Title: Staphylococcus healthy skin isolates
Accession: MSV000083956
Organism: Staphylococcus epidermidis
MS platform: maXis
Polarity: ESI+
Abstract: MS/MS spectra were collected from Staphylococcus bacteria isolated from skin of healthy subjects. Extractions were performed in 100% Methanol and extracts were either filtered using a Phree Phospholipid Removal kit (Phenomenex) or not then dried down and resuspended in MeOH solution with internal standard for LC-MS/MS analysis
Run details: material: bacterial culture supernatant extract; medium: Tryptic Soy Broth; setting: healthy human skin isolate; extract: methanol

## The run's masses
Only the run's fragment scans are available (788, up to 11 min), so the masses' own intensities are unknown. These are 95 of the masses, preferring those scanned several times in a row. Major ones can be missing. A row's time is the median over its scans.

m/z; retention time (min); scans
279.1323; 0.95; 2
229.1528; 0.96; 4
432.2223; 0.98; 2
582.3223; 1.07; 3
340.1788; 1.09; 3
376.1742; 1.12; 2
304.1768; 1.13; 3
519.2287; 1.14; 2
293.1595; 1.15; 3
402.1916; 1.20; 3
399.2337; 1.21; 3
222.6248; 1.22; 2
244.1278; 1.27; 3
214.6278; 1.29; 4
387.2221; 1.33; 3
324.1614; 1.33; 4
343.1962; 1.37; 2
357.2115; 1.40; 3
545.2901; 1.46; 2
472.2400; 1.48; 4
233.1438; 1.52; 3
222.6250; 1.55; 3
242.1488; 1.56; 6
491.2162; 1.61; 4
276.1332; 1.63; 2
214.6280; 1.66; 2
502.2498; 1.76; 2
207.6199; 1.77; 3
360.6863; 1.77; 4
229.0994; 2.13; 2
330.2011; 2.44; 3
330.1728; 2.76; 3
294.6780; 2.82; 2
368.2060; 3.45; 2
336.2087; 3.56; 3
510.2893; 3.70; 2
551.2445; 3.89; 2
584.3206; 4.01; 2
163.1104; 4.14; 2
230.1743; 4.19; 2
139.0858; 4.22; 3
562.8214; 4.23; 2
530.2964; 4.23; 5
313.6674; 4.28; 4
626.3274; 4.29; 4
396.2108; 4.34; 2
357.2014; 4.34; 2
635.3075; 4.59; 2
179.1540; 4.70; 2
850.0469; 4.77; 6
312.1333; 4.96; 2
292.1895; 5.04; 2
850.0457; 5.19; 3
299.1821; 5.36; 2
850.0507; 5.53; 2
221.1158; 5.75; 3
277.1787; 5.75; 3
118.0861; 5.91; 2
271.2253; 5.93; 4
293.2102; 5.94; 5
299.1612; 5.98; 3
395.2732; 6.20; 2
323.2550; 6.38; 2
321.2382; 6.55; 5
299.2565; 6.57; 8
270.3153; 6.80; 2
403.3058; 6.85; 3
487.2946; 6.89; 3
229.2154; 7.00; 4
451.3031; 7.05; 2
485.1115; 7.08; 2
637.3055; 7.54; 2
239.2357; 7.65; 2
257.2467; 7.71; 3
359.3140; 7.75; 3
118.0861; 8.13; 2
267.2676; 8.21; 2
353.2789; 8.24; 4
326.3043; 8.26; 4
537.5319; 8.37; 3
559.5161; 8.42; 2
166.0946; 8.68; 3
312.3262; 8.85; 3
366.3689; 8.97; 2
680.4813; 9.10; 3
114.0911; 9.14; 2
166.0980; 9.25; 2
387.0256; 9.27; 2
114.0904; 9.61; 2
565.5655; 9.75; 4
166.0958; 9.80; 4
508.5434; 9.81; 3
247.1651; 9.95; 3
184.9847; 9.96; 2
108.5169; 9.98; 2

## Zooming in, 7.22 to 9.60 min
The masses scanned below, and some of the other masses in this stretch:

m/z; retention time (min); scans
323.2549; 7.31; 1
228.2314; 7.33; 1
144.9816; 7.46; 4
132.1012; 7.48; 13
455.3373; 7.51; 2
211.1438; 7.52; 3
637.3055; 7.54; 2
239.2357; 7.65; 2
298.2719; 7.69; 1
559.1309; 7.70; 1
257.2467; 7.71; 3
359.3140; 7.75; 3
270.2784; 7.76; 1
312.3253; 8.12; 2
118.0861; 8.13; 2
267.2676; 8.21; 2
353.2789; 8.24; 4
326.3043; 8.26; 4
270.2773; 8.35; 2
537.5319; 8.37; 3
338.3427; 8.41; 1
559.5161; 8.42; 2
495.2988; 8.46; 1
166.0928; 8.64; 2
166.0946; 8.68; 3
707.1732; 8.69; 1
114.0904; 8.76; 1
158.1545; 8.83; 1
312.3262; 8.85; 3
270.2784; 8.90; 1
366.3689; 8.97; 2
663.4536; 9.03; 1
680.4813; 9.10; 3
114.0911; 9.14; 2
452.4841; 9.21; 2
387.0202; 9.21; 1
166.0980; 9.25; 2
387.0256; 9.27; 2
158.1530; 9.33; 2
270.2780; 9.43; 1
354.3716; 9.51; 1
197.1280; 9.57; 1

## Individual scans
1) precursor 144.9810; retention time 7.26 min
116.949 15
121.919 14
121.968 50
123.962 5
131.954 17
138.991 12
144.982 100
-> Best ion formula, uncertain: C5H2N2NaS+. A better scan would help confirm this. Much of the strong signal is not assigned to this ion.

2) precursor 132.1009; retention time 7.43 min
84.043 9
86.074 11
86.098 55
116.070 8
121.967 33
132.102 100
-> C6H14NO2+; most likely C6H13NO2 as [M+H]+. No structure assigned. (p = 0.87). Likely class: Carboxylic acids and derivatives.
Candidates for C6H13NO2 [M+H]+, with the chance of each:
  Leucine, CC(C)CC(N)C(=O)O 0.27
  Isoleucine, CCC(C)C(N)C(=O)O 0.04
  1-(dimethylamino)propyl formate, CCC(OC=O)N(C)C 0.04
  not listed 0.65
Peaks:
  m/z 84.043 C4H6NO+
  m/z 86.098 C5H12N+ (loss of CH2O2)
  m/z 116.070 C5H10NO2+ (loss of CH4)
  m/z 132.102 C6H14NO2+ precursor

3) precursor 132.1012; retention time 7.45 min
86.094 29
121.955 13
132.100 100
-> Composition C6H14NO2+; not identified further. A better scan would help confirm this.

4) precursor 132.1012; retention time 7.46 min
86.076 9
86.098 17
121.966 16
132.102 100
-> Composition C6H14NO2+; not identified further.

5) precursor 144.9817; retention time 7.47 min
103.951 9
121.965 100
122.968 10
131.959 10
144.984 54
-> Reads as inorganic or metal-containing ion. (p = 0.80)

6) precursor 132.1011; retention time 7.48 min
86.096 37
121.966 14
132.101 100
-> C6H14NO2+; most likely C6H13NO2 as [M+H]+. No structure assigned. (p = 0.85). Likely class: Carboxylic acids and derivatives. A better scan would help confirm this.
Candidates for C6H13NO2 [M+H]+, with the chance of each:
  Isoleucine, CCC(C)C(N)C(=O)O 0.27
  Leucine, CC(C)CC(N)C(=O)O 0.04
  not listed 0.69
Peaks:
  m/z 86.096 C5H12N+ (loss of CH2O2)
  m/z 132.101 C6H14NO2+ precursor

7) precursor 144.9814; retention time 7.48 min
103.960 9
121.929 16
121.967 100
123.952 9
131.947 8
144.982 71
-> Best ion formula, uncertain: C5H2N2NaS+. A better scan would help confirm this. Much of the strong signal is not assigned to this ion.

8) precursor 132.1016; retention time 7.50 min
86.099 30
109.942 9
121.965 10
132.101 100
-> Composition C6H14NO2+; not identified further.

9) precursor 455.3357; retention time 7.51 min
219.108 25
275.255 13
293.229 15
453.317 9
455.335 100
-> Best ion formula, uncertain: C24H48NaO6+. This ion alone may not settle the call.

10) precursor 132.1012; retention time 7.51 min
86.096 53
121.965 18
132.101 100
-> C6H14NO2+; most likely C6H13NO2 as [M+H]+. No structure assigned. (p = 0.85). Likely class: Carboxylic acids and derivatives. A better scan would help confirm this.
Candidates for C6H13NO2 [M+H]+, with the chance of each:
  Isoleucine, CCC(C)C(N)C(=O)O 0.27
  Leucine, CC(C)CC(N)C(=O)O 0.04
  not listed 0.69
Peaks:
  m/z 86.096 C5H12N+ (loss of CH2O2)
  m/z 132.101 C6H14NO2+ precursor

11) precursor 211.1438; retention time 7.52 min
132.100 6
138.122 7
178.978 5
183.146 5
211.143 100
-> Best ion formula, uncertain: C11H19N2O2+.

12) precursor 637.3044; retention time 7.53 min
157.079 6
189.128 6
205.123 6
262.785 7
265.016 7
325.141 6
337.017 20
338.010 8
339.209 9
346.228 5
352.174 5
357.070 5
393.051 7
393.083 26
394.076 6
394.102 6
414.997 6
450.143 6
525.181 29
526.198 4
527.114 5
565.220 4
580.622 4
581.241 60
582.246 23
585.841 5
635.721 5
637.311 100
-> Neutral losses: C4H8 to 581.241. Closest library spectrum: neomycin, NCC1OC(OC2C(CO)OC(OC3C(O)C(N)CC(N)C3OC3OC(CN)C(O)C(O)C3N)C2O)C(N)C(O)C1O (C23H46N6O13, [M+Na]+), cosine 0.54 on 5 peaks; too weak to name it.

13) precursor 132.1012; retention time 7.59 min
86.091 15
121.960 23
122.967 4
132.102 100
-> Composition C6H14NO2+; not identified further. A better scan would help confirm this.

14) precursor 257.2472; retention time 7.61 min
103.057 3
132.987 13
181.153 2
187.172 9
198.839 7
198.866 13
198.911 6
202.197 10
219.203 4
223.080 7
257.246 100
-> Best ion formula, uncertain: C16H33O2+. A better scan would help confirm this.

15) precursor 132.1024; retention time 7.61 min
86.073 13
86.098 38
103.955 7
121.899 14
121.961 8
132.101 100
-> C6H14NO2+; most likely C6H13NO2 as [M+H]+. No structure assigned. (p = 0.89). Likely class: Carboxylic acids and derivatives.
Peaks:
  m/z 86.098 C5H12N+ (loss of CH2O2)
  m/z 132.101 C6H14NO2+ precursor

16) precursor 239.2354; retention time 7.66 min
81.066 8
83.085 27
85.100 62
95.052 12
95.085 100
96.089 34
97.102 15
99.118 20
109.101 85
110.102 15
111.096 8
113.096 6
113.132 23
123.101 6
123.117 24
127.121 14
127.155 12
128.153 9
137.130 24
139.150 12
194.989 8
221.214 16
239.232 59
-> Ranked ion formulas (unconfirmed): C16H31O+, score 0.74. Assuming C16H31O+: assigned ions: 123.117 C9H15+, 113.132 C8H17+, 113.096 C7H13O+, 109.101 C8H13+, 99.118 C7H15+, 97.102 C7H13+, 95.085 C7H11+, 85.100 C6H13+, 83.085 C6H11+.

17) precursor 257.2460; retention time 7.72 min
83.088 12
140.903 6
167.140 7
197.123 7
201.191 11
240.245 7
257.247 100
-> Composition C16H33O2+; not identified further. A better scan would help confirm this.

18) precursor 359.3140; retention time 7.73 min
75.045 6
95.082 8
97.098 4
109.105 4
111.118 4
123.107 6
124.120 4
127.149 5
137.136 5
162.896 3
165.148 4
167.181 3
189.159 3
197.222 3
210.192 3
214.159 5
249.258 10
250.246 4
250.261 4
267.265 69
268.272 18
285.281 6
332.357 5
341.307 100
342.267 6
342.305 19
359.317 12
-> A weak lead: MG 18:0, C21H42O4, [M+H]+. A better scan would help confirm this. (p = 0.60).
Peaks:
  m/z 75.045 C3H7O2+
  m/z 111.118 C8H15+
  m/z 127.149 C9H19+
  m/z 249.258 C18H33+
  m/z 267.265 C18H35O+ (loss of C3H8O3)
  m/z 285.281 C18H37O2+ (loss of C3H6O2)
  m/z 341.307 C21H41O3+ (loss of H2O)
  m/z 359.317 C21H43O4+ precursor

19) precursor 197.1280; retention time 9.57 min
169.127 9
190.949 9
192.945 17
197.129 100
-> Best ion formula, uncertain: C10H17N2O2+. A better scan would help confirm this.

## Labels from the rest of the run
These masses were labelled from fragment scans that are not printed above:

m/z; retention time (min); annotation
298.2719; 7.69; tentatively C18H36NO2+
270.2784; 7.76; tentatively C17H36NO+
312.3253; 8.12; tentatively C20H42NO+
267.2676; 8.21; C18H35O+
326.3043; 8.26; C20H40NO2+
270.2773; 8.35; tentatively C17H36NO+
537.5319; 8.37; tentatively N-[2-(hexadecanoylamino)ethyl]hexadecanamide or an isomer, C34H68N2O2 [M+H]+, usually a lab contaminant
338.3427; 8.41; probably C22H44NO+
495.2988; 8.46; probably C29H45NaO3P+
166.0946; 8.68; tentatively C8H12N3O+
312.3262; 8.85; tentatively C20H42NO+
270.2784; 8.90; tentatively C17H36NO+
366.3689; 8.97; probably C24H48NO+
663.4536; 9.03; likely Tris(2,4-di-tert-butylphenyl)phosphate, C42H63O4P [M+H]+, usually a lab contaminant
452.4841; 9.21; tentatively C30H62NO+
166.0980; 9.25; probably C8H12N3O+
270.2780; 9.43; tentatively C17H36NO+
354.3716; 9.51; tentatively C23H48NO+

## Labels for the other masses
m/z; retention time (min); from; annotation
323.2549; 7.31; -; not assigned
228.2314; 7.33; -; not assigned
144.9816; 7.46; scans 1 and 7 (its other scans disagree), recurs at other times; tentatively C5H2N2NaS+ (the spectrum may be mixed) (perhaps background, or a peak's tail)
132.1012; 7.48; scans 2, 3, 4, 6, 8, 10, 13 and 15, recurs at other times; probably C6H13NO2 [M+H]+ (perhaps background, or a peak's tail)
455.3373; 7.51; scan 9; tentatively C24H48NaO6+
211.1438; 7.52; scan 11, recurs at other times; tentatively C11H19N2O2+ (perhaps background, or a peak's tail)
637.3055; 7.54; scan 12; not assigned
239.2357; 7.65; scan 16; not assigned
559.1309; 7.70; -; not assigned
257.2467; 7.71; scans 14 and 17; tentatively C16H33O2+
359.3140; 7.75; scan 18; tentatively MG 18:0, C21H42O4 [M+H]+
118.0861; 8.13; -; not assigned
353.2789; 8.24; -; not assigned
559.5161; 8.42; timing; probably [M+Na]+ of the molecule that gives 537.5319 (tentatively N-[2-(hexadecanoylamino)ethyl]hexadecanamide or an isomer), usually a lab contaminant
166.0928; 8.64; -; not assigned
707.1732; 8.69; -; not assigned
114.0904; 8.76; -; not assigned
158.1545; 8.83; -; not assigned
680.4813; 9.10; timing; probably [M+NH4]+ of the molecule that gives 663.4536 (likely Tris(2,4-di-tert-butylphenyl)phosphate), usually a lab contaminant
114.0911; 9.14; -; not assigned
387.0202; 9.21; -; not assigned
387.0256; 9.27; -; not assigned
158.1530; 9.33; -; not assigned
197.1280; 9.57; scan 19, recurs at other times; tentatively C10H17N2O2+ (perhaps background, or a peak's tail)

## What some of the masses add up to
- At 8.37 min, 2 masses probably come from one molecule, tentatively N-[2-(hexadecanoylamino)ethyl]hexadecanamide or an isomer (C34H68N2O2), usually a lab contaminant: 537.5319 [M+H]+ and 559.5161 [M+Na]+.
- At 9.03 min, 2 masses probably come from one molecule, likely Tris(2,4-di-tert-butylphenyl)phosphate (C42H63O4P), usually a lab contaminant: 663.4536 [M+H]+ and 680.4813 [M+NH4]+.